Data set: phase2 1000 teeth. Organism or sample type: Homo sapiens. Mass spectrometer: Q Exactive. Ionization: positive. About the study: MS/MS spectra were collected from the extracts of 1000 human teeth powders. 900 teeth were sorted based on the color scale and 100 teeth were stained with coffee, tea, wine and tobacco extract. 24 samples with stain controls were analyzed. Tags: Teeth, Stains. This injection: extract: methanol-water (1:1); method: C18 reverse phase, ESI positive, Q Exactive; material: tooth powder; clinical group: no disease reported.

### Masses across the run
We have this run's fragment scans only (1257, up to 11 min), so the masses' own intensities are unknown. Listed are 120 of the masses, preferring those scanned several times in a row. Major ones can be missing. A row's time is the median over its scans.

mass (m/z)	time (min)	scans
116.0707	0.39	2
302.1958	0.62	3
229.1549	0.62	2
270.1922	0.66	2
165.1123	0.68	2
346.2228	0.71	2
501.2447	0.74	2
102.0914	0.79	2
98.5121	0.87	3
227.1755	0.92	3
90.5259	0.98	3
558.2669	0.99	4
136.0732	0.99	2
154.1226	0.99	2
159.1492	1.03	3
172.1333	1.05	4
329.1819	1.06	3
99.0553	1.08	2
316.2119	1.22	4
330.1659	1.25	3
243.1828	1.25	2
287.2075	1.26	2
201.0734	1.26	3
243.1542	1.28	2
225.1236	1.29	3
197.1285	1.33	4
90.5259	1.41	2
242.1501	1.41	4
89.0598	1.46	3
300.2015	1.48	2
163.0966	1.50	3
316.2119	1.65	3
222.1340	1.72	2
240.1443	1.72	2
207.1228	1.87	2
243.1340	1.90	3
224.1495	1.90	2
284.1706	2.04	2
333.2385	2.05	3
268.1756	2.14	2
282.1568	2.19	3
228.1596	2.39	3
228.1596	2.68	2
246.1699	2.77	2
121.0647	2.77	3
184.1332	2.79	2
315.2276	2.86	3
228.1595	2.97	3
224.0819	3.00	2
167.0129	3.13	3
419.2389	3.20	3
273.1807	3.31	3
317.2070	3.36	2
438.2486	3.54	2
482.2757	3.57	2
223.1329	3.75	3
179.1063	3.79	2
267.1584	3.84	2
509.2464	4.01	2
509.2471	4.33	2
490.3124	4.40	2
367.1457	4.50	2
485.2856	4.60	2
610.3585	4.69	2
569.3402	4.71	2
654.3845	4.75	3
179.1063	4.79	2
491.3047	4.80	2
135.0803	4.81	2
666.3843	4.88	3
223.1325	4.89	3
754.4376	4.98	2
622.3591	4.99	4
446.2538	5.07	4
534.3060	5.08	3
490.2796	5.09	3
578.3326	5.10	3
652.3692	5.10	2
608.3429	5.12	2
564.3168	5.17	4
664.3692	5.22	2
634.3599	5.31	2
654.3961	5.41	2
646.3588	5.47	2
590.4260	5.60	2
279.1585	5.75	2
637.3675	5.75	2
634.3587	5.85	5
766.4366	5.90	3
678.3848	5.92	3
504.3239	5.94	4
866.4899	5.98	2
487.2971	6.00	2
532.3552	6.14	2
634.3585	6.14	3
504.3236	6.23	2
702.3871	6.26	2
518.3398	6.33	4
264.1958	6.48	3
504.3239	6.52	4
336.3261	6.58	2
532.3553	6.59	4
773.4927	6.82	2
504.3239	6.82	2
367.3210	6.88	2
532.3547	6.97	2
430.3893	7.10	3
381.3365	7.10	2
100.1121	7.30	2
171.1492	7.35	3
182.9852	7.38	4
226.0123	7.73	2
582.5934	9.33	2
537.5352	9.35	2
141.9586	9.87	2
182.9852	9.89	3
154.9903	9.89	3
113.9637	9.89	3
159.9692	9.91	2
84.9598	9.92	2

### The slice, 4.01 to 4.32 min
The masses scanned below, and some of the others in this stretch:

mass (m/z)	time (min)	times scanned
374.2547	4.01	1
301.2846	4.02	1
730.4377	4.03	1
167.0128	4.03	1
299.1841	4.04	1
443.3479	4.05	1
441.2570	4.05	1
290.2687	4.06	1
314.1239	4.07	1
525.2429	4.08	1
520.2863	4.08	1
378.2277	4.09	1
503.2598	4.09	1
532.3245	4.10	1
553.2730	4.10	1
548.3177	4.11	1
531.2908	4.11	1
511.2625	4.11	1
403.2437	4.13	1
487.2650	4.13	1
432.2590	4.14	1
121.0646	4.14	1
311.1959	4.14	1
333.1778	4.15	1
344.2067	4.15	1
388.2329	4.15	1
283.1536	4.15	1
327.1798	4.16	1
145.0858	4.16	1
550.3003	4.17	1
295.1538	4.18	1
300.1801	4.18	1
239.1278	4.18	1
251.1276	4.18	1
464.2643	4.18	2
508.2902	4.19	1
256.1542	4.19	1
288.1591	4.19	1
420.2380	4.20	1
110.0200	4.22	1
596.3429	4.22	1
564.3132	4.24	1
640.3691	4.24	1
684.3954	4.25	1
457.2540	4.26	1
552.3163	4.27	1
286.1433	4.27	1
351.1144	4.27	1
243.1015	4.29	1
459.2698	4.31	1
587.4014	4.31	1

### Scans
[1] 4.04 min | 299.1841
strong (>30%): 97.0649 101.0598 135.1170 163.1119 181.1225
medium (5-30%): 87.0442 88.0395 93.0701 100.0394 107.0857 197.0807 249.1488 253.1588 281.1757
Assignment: Low-mass fragments fit 163.1119 C11H15O+, 135.1170 C10H15+, 107.0857 C8H11+, 101.0598 C5H9O2+, 97.0649 C6H9O+, 93.0701 C7H9+, 88.0395 C3H6NO2+, 87.0442 C4H7O2+. No confident formula. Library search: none.

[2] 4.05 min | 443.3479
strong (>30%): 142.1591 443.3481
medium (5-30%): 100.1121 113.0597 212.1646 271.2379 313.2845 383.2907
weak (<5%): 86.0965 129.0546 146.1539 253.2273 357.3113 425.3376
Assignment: The ion is C24H47N2O5+.
Peaks: 443.3481 precursor; 425.3376 C24H45N2O4+ (loss of H2O); 383.2907 C21H39N2O4+ (loss of C3H8O); 357.3113 C20H41N2O3+ (loss of C4H6O2); 313.2845 C18H37N2O2+ (loss of C6H10O3); 271.2379 C15H31N2O2+ (loss of C9H16O3); 253.2273 C15H29N2O+ (loss of C9H18O4); 212.1646 C12H22NO2+; 146.1539 C8H20NO+; 142.1591 C9H20N+; 129.0546 C6H9O3+; 113.0597 C6H9O2+; 100.1121 C6H14N+; 86.0965 C5H12N+

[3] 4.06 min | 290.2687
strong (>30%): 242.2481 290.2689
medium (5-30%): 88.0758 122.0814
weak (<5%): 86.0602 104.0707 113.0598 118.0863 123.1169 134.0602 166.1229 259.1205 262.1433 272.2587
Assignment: C16H36NO3+; most likely C16H35NO3 as [M+H]+. No structure assigned. Class: Organonitrogen compounds.
Peaks: 290.2689 precursor; 272.2587 C16H34NO2+ (loss of H2O); 242.2481 C15H32NO+ (loss of CH4O2); 122.0814 C4H12NO3+ (loss of C12H24); 118.0863 C5H12NO2+ (loss of C11H24O); 113.0598 C6H9O2+; 88.0758 C4H10NO+
Candidates for C16H35NO3 [M+H]+, with the chance of each: N,N-bis(2-hydroxyethyl)dodecan-1-amine oxide, CCCCCCCCCCCC[N+]([O-])(CCO)CCO (0.46); something else (0.54)

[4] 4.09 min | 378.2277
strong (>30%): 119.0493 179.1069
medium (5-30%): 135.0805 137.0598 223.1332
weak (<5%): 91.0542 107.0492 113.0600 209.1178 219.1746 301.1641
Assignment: The ion is C21H32NO5+. Class: Benzene and substituted derivatives.
Peaks: 223.1332 C13H19O3+ (loss of C8H13NO2); 179.1069 C11H15O2+ (loss of C10H17NO3); 137.0598 C8H9O2+; 135.0805 C9H11O+; 119.0493 C8H7O+

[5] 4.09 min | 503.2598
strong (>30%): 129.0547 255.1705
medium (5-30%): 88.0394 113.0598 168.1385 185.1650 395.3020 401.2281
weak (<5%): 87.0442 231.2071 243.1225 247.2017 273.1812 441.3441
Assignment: Tentative composition C23H39N2O10+. Class: Carboxylic acids and derivatives.
Peaks: 401.2281 C19H33N2O7+ (loss of C4H6O3); 255.1705 C13H23N2O3+; 231.2071 C12H27N2O2+; 185.1650 C10H21N2O+; 168.1385 C10H18NO+; 129.0547 C6H9O3+; 113.0598 C6H9O2+; 88.0394 C3H6NO2+

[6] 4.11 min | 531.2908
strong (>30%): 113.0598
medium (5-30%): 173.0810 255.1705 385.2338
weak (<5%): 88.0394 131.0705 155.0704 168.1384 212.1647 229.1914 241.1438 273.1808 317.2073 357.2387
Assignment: Formula candidates: C25H43N2O10+ 0.50. Under C25H43N2O10+: assigned product ions: 385.2338 C19H33N2O6+, 273.1808 C13H25N2O4+, 255.1705 C13H23N2O3+, 241.1438 C13H21O4+, 173.0810 C8H13O4+, 113.0598 C6H9O2+. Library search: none.

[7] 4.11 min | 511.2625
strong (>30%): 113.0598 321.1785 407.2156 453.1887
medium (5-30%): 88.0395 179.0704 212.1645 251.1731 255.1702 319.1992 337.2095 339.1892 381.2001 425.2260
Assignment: Low-mass fragments fit 113.0598 C6H9O2+, 88.0395 C3H6NO2+. No confident formula. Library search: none.

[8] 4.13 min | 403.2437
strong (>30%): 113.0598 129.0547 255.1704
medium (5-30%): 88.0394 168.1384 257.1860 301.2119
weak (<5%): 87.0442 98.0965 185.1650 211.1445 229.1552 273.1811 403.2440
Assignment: C19H35N2O7+; most likely C19H34N2O7 as [M+H]+. No structure assigned. Class: Carboxylic acids and derivatives.
Peaks: 403.2440 precursor; 301.2119 C15H29N2O4+ (loss of C4H6O3); 257.1860 C13H25N2O3+ (loss of C6H10O4); 255.1704 C13H23N2O3+ (loss of C6H12O4); 211.1445 C11H19N2O2+ (loss of C8H16O5); 185.1650 C10H21N2O+; 168.1384 C10H18NO+; 129.0547 C6H9O3+; 113.0598 C6H9O2+; 88.0394 C3H6NO2+

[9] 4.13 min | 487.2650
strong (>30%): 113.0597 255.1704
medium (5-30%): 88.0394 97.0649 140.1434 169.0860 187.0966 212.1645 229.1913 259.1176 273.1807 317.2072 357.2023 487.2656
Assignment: Tentative composition C23H39N2O9+.
Peaks: 487.2656 precursor; 357.2023 C17H29N2O6+ (loss of C6H10O3); 317.2072 C15H29N2O5+ (loss of C8H10O4); 273.1807 C13H25N2O4+; 259.1176 C12H19O6+; 255.1704 C13H23N2O3+; 229.1913 C12H25N2O2+; 212.1645 C12H22NO2+; 187.0966 C9H15O4+; 169.0860 C9H13O3+; 140.1434 C9H18N+; 113.0597 C6H9O2+; 97.0649 C6H9O+; 88.0394 C3H6NO2+

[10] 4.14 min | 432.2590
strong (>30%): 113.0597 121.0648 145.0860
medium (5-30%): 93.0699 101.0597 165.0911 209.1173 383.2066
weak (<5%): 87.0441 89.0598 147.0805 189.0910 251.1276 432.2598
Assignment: Tentative composition C21H38NO8+. This spectrum alone may not be enough to confirm it.
Peaks: 432.2598 precursor; 383.2066 C20H31O7+; 209.1173 C12H17O3+; 165.0911 C10H13O2+; 145.0860 C7H13O3+; 121.0648 C8H9O+; 113.0597 C6H9O2+; 101.0597 C5H9O2+; 93.0699 C7H9+

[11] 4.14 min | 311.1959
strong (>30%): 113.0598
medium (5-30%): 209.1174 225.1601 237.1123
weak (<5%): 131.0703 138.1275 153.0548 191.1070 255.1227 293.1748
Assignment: Tentative composition C16H27N2O4+.
Peaks: 237.1123 C13H17O4+ (loss of C3H10N2); 225.1601 C12H21N2O2+ (loss of C4H6O2); 209.1174 C12H17O3+ (loss of C4H10N2O); 113.0598 C6H9O2+ (loss of C10H18N2O2)

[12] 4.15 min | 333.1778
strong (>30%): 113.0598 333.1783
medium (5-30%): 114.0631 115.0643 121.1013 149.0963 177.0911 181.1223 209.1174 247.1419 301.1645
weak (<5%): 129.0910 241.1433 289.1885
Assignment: Tentative composition C16H26N2NaO4+.
Peaks: 333.1783 precursor; 289.1885 C15H26N2NaO2+ (loss of CO2); 247.1419 C12H20N2NaO2+ (loss of C4H6O2); 241.1433 C13H21O4+ (loss of C3H5N2Na); 209.1174 C12H17O3+ (loss of C4H9N2NaO); 181.1223 C11H17O2+ (loss of C5H9N2NaO2); 177.0911 C11H13O2+ (loss of C5H13N2NaO2); 149.0963 C10H13O+ (loss of C6H13N2NaO3); 129.0910 C7H13O2+; 121.1013 C9H13+; 113.0598 C6H9O2+

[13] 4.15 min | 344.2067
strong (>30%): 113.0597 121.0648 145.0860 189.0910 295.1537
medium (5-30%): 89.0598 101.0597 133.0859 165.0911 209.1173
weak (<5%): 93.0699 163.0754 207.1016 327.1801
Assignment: C17H30NO6+; most likely C17H26O6 as [M+NH4]+. No structure assigned.
Peaks: 295.1537 C16H23O5+; 209.1173 C12H17O3+ (loss of C5H13NO3); 189.0910 C12H13O2+; 165.0911 C10H13O2+ (loss of C7H17NO4); 145.0860 C7H13O3+ (loss of C10H17NO3); 133.0859 C6H13O3+; 121.0648 C8H9O+; 113.0597 C6H9O2+; 101.0597 C5H9O2+; 93.0699 C7H9+; 89.0598 C4H9O2+

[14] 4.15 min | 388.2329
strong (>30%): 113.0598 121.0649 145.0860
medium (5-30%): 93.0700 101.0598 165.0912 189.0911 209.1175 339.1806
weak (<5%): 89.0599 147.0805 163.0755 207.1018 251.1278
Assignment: Tentative composition C19H34NO7+.
Peaks: 339.1806 C18H27O6+; 209.1175 C12H17O3+ (loss of C7H17NO4); 207.1018 C12H15O3+; 189.0911 C12H13O2+; 165.0912 C10H13O2+; 145.0860 C7H13O3+; 121.0649 C8H9O+; 113.0598 C6H9O2+; 101.0598 C5H9O2+; 93.0700 C7H9+
Candidates for C19H30O7 [M+NH4]+, with the chance of each: CCOC(=O)CCOCCOCCOCCOCCOc1ccccc1 (0.08); c1ccc(OCCOCCOCCOCCOCCOCC2CO2)cc1 (0.03); something else (0.89)

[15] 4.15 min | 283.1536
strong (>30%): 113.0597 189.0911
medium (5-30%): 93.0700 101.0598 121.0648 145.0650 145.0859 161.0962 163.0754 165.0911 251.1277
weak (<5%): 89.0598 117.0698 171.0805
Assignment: The ion is C15H23O5+.
Peaks: 251.1277 C14H19O4+ (loss of CH4O); 189.0911 C12H13O2+; 165.0911 C10H13O2+ (loss of C5H10O3); 163.0754 C10H11O2+ (loss of C5H12O3); 161.0962 C11H13O+ (loss of C4H10O4); 145.0859 C7H13O3+ (loss of C8H10O2); 145.0650 C10H9O+; 121.0648 C8H9O+ (loss of C7H14O4); 113.0597 C6H9O2+ (loss of C9H14O3); 101.0598 C5H9O2+ (loss of C10H14O3); 93.0700 C7H9+ (loss of C8H14O5)

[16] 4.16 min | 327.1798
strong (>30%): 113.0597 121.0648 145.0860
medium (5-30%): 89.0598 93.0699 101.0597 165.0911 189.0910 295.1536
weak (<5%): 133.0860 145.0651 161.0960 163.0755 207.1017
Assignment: Comes out with scan 13, and together they fit one molecule, C17H26O6, as [M+NH4]+ there and [M+H]+ here. So this ion is probably C17H27O6+.
Peaks: 295.1536 C16H23O5+ (loss of CH4O); 165.0911 C10H13O2+ (loss of C7H14O4); 145.0860 C7H13O3+ (loss of C10H14O3); 133.0860 C6H13O3+ (loss of C11H14O3); 121.0648 C8H9O+; 113.0597 C6H9O2+; 101.0597 C5H9O2+; 93.0699 C7H9+; 89.0598 C4H9O2+

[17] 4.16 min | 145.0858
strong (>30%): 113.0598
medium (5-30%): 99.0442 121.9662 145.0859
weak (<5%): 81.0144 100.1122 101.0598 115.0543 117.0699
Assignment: C7H13O3+; most likely C7H12O3 as [M+H]+. No structure assigned.
Peaks: 145.0859 precursor; 113.0598 C6H9O2+ (loss of CH4O); 99.0442 C5H7O2+ (loss of C2H6O)

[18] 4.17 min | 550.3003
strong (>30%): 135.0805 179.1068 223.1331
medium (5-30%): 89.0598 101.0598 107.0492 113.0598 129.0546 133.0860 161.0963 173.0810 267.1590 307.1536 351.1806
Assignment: C29H44NO9+; most likely C29H40O9 as [M+NH4]+. No structure assigned. Class: Benzene and substituted derivatives.
Peaks: 351.1806 C19H27O6+ (loss of C10H17NO3); 307.1536 C17H23O5+; 267.1590 C15H23O4+; 223.1331 C13H19O3+; 179.1068 C11H15O2+; 173.0810 C8H13O4+; 161.0963 C11H13O+; 135.0805 C9H11O+; 133.0860 C6H13O3+; 129.0546 C6H9O3+; 113.0598 C6H9O2+; 107.0492 C7H7O+; 101.0598 C5H9O2+; 89.0598 C4H9O2+

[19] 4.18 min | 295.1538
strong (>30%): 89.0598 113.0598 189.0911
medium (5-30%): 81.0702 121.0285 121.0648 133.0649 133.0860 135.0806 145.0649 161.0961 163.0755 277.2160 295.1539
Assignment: C16H23O5+; most likely C16H22O5 as [M+H]+. No structure assigned.
Peaks: 295.1539 precursor; 189.0911 C12H13O2+ (loss of C4H10O3); 163.0755 C10H11O2+ (loss of C6H12O3); 161.0961 C11H13O+ (loss of C5H10O4); 145.0649 C10H9O+ (loss of C6H14O4); 135.0806 C9H11O+ (loss of C7H12O4); 133.0860 C6H13O3+ (loss of C10H10O2); 133.0649 C9H9O+ (loss of C7H14O4); 121.0648 C8H9O+ (loss of C8H14O4); 121.0285 C7H5O2+ (loss of C9H18O3); 113.0598 C6H9O2+ (loss of C10H14O3); 89.0598 C4H9O2+; 81.0702 C6H9+

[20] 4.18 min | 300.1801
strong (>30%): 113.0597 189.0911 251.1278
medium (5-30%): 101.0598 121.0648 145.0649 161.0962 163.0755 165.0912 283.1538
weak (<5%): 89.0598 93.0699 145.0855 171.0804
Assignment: The ion is C15H26NO5+.
Peaks: 283.1538 C15H23O5+ (loss of NH3); 251.1278 C14H19O4+; 189.0911 C12H13O2+; 165.0912 C10H13O2+ (loss of C5H13NO3); 163.0755 C10H11O2+; 161.0962 C11H13O+; 145.0649 C10H9O+; 121.0648 C8H9O+ (loss of C7H17NO4); 113.0597 C6H9O2+ (loss of C9H17NO3); 101.0598 C5H9O2+ (loss of C10H17NO3)

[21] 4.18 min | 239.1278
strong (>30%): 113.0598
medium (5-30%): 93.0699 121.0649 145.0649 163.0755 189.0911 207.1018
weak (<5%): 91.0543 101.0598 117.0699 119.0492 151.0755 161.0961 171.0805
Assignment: C13H19O4+; most likely C13H18O4 as [M+H]+. No structure assigned.
Peaks: 207.1018 C12H15O3+ (loss of CH4O); 189.0911 C12H13O2+; 163.0755 C10H11O2+ (loss of C3H8O2); 145.0649 C10H9O+; 121.0649 C8H9O+ (loss of C5H10O3); 113.0598 C6H9O2+ (loss of C7H10O2); 93.0699 C7H9+ (loss of C6H10O4)

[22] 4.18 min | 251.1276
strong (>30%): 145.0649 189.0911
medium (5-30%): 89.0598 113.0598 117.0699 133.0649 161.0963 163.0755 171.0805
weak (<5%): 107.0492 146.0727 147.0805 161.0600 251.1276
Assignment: C14H19O4+; most likely C14H18O4 as [M+H]+. No structure assigned.
Peaks: 251.1276 precursor; 189.0911 C12H13O2+ (loss of C2H6O2); 171.0805 C12H11O+; 163.0755 C10H11O2+ (loss of C4H8O2); 161.0963 C11H13O+ (loss of C3H6O3); 145.0649 C10H9O+ (loss of C4H10O3); 133.0649 C9H9O+ (loss of C5H10O3); 117.0699 C9H9+ (loss of C5H10O4); 113.0598 C6H9O2+ (loss of C8H10O2)
Candidates for C14H18O4 [M+H]+, with the chance of each: O=C1CCCc2cc(OCCOCCO)ccc21 (0.08); O=C1CCCc2c(OCCOCCO)cccc21 (in silico) (0.07); something else (0.85)

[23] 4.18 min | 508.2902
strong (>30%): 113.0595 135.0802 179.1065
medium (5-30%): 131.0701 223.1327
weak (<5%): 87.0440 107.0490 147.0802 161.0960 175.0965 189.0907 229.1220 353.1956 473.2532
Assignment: C27H42NO8+; most likely C27H38O8 as [M+NH4]+. No structure assigned.
Peaks: 223.1327 C13H19O3+; 179.1065 C11H15O2+; 161.0960 C11H13O+; 135.0802 C9H11O+; 131.0701 C6H11O3+; 113.0595 C6H9O2+

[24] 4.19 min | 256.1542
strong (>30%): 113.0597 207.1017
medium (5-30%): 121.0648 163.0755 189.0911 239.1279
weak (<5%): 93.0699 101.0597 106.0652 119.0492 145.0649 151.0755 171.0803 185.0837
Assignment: Appears at about the same time as scan 21, and together they fit one molecule, C13H18O4, as [M+H]+ there and [M+NH4]+ here. So this ion is probably C13H22NO4+.
Peaks: 239.1279 C13H19O4+ (loss of NH3); 207.1017 C12H15O3+; 189.0911 C12H13O2+; 163.0755 C10H11O2+; 121.0648 C8H9O+ (loss of C5H13NO3); 113.0597 C6H9O2+ (loss of C7H13NO2)
Candidates for C13H18O4 [M+NH4]+, with the chance of each: methyl 2-methyl-3-(2-phenoxyethoxy)propanoate, COC(=O)C(C)COCCOc1ccccc1 (0.21); 2-methoxy-3-(2-phenoxyethoxy)cyclobutan-1-ol, COC1C(O)CC1OCCOc1ccccc1 (0.04); something else (0.75)

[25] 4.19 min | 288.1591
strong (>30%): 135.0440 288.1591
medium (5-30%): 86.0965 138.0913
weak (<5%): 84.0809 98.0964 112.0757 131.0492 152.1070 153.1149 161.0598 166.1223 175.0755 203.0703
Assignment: Level 2: Piperanine | C17H21NO3 | [M+H]+ | O=C(C=CCCc1ccc2c(c1)OCO2)N1CCCCC1. Belongs to Organoheterocyclic compounds > Benzodioxoles.
Peaks: 288.1591 precursor; 203.0703 C12H11O3+ (loss of C5H11N); 175.0755 C11H11O2+ (loss of C6H11NO); 166.1223 C10H16NO+ (loss of C7H6O2); 161.0598 C10H9O2+ (loss of C7H13NO); 152.1070 C9H14NO+ (loss of C8H8O2); 138.0913 C8H12NO+ (loss of C9H10O2); 135.0440 C8H7O2+ methylenedioxybenzyl or methoxybenzoyl; 131.0492 C9H7O+ (loss of C8H15NO2); 112.0757 C6H10NO+ (loss of C11H12O2); 98.0964 C6H12N+ (loss of C11H10O3); 86.0965 C5H12N+; 84.0809 C5H10N+ tetrahydropyridinium (piperidine type)

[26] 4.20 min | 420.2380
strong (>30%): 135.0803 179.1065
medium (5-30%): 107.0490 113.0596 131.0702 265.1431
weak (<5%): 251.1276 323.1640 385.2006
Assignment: The ion is C23H34NO6+. Class: Benzene and substituted derivatives.
Peaks: 265.1431 C15H21O4+ (loss of C8H13NO2); 179.1065 C11H15O2+; 135.0803 C9H11O+; 131.0702 C6H11O3+; 113.0596 C6H9O2+; 107.0490 C7H7O+

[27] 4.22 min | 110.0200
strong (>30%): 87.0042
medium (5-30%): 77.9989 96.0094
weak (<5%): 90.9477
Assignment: Reads as inorganic or metal-containing ion. A better scan would help confirm this.

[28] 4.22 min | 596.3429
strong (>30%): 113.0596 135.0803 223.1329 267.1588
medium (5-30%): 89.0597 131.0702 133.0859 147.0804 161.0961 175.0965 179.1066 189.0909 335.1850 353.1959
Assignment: Tentative composition C31H50NO10+.
Peaks: 353.1959 C19H29O6+; 335.1850 C19H27O5+; 267.1588 C15H23O4+; 223.1329 C13H19O3+; 189.0909 C12H13O2+; 179.1066 C11H15O2+; 175.0965 C8H15O4+; 161.0961 C11H13O+; 147.0804 C10H11O+; 135.0803 C9H11O+; 133.0859 C6H13O3+; 131.0702 C6H11O3+; 113.0596 C6H9O2+; 89.0597 C4H9O2+

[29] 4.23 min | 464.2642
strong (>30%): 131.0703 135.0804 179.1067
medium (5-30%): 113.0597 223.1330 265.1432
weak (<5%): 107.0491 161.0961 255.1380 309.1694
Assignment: C25H38NO7+; most likely C25H34O7 as [M+NH4]+. No structure assigned. Class: Benzene and substituted derivatives.
Peaks: 265.1432 C15H21O4+ (loss of C10H17NO3); 223.1330 C13H19O3+; 179.1067 C11H15O2+; 135.0804 C9H11O+; 131.0703 C6H11O3+; 113.0597 C6H9O2+; 107.0491 C7H7O+

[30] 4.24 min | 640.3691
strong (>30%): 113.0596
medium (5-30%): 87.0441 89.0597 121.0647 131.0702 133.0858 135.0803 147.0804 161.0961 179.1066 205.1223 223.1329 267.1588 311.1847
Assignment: Tentative composition C33H54NO11+. This spectrum alone may not be enough to confirm it.
Peaks: 311.1847 C17H27O5+; 267.1588 C15H23O4+; 223.1329 C13H19O3+; 205.1223 C13H17O2+; 179.1066 C11H15O2+; 161.0961 C11H13O+; 147.0804 C10H11O+; 135.0803 C9H11O+; 133.0858 C6H13O3+; 131.0702 C6H11O3+; 121.0647 C8H9O+; 113.0596 C6H9O2+; 89.0597 C4H9O2+; 87.0441 C4H7O2+

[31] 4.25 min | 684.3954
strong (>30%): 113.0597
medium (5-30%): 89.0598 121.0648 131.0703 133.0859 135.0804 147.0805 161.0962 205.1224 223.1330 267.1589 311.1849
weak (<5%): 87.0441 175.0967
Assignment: Tentative composition C35H58NO12+.
Peaks: 311.1849 C17H27O5+; 267.1589 C15H23O4+; 223.1330 C13H19O3+; 205.1224 C13H17O2+; 175.0967 C8H15O4+; 161.0962 C11H13O+; 147.0805 C10H11O+; 135.0804 C9H11O+; 133.0859 C6H13O3+; 131.0703 C6H11O3+; 121.0648 C8H9O+; 113.0597 C6H9O2+; 89.0598 C4H9O2+; 87.0441 C4H7O2+
Candidates for C35H54O12 [M+NH4]+, with the chance of each: Glucoevatromonoside, CC1OC(OC2CCC3(C)C(CCC4C3CCC3(C)C(C5=CC(=O)OC5)CCC43O)C2)CC(O)C1OC1OC(CO)C(O)C(O)C1O (0.11); Uzarigenin-glucoside-canaroside, CC1OC(OC2C(OC3CCC4(C)C(CCC5C4CCC4(C)C(C6=CC(=O)OC6)CCC54O)C3)OC(CO)C(O)C2O)CC(O)C1O (0.10); something else (0.79)

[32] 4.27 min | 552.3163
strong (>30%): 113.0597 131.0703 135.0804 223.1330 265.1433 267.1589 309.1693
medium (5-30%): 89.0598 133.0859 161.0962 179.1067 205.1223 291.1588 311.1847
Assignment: C29H46NO9+; most likely C29H42O9 as [M+NH4]+. No structure assigned.
Peaks: 311.1847 C17H27O5+; 309.1693 C17H25O5+; 291.1588 C17H23O4+; 267.1589 C15H23O4+; 265.1433 C15H21O4+; 223.1330 C13H19O3+; 205.1223 C13H17O2+; 179.1067 C11H15O2+; 161.0962 C11H13O+; 135.0804 C9H11O+; 133.0859 C6H13O3+; 131.0703 C6H11O3+; 113.0597 C6H9O2+; 89.0598 C4H9O2+

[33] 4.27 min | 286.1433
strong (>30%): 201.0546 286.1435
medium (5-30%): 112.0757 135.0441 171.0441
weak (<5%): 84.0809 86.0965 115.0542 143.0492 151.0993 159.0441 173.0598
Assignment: Putatively Piperine (C17H19NO3, [M+H]+): O=C(C=CC=Cc1ccc2c(c1)OCO2)N1CCCCC1. (Alkaloids and derivatives).
Peaks: 286.1435 precursor; 201.0546 C12H9O3+ (loss of C5H11N); 173.0598 C11H9O2+ (loss of C6H11NO); 171.0441 C11H7O2+ (loss of C6H13NO); 159.0441 C10H7O2+ (loss of C7H13NO); 143.0492 C10H7O+ (loss of C7H13NO2); 135.0441 C8H7O2+ (loss of C9H13NO); 115.0542 C9H7+ (loss of C8H13NO3); 112.0757 C6H10NO+ (loss of C11H10O2); 86.0965 C5H12N+; 84.0809 C5H10N+ tetrahydropyridinium (piperidine type)

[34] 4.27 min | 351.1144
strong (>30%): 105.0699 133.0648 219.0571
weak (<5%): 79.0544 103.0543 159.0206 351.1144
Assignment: Low-mass fragments fit 105.0699 C8H9+. Formula candidates: C22H20ClO2+ 0.23; C21H20O3P+ 0.14. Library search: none.

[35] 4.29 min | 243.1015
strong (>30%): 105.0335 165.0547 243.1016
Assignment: C15H15O3+; most likely C15H14O3 as [M+H]+. No structure assigned. Class: Benzene and substituted derivatives.
Peaks: 243.1016 precursor; 165.0547 C9H9O3+ (loss of C6H6); 105.0335 C7H5O+ (loss of C8H10O2)

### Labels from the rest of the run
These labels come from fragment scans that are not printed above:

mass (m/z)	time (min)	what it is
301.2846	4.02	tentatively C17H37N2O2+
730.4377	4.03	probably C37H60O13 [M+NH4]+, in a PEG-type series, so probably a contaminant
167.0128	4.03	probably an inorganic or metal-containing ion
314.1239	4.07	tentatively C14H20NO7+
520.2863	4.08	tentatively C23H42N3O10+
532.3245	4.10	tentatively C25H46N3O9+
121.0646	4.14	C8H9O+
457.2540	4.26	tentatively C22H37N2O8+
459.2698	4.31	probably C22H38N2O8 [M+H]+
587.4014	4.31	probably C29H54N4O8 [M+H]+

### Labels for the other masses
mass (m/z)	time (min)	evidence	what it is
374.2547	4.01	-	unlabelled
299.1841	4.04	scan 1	unlabelled
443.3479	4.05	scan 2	C24H47N2O5+
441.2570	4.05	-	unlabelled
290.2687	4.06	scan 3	probably C16H35NO3 [M+H]+
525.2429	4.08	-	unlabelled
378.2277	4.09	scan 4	C21H32NO5+
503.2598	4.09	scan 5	tentatively C23H39N2O10+
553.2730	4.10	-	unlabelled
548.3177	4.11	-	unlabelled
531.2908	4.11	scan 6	unlabelled
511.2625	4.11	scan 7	unlabelled
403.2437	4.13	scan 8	probably C19H34N2O7 [M+H]+
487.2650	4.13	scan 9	tentatively C23H39N2O9+
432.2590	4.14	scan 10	tentatively C21H38NO8+, in a PEG-type series, so probably a contaminant
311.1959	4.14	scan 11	tentatively C16H27N2O4+
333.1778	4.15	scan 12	tentatively C16H26N2NaO4+
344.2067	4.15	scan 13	probably C17H26O6 [M+NH4]+, in a PEG-type series, so probably a contaminant
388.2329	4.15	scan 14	tentatively C19H34NO7+, in a PEG-type series, so probably a contaminant
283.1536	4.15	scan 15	C15H23O5+
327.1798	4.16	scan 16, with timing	probably [M+H]+ of the molecule that gives 344.2067 (C17H26O6), in a PEG-type series, so probably a contaminant
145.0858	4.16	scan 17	probably C7H12O3 [M+H]+
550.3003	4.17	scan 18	probably C29H40O9 [M+NH4]+, in a PEG-type series, so probably a contaminant
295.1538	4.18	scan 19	probably C16H22O5 [M+H]+
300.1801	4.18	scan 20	C15H26NO5+, in a PEG-type series, so probably a contaminant
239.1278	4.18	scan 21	probably C13H18O4 [M+H]+
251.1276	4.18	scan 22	probably C14H18O4 [M+H]+
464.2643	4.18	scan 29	probably C25H34O7 [M+NH4]+, in a PEG-type series, so probably a contaminant
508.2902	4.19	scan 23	probably C27H38O8 [M+NH4]+, in a PEG-type series, so probably a contaminant
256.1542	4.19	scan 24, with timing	probably [M+NH4]+ of the molecule that gives 239.1278 (C13H18O4)
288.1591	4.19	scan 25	putatively Piperanine, C17H21NO3 [M+H]+
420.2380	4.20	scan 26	C23H34NO6+, in a PEG-type series, so probably a contaminant
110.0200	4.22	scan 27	probably an inorganic or metal-containing ion
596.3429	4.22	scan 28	tentatively C31H50NO10+, in a PEG-type series, so probably a contaminant
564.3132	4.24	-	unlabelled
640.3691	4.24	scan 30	tentatively C33H54NO11+, in a PEG-type series, so probably a contaminant
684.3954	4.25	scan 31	tentatively C35H58NO12+, in a PEG-type series, so probably a contaminant
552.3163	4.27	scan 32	probably C29H42O9 [M+NH4]+, in a PEG-type series, so probably a contaminant
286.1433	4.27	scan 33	putatively Piperine, C17H19NO3 [M+H]+
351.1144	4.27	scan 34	unlabelled
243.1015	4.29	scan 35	probably C15H14O3 [M+H]+

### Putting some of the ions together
- At 4.15 min, 2 masses probably come from one molecule, C17H26O6, in a PEG-type series, so probably a contaminant: 344.2067 [M+NH4]+ and 327.1798 [M+H]+.
- At 4.18 min, 2 masses probably come from one molecule, C13H18O4: 239.1278 [M+H]+ and 256.1542 [M+NH4]+.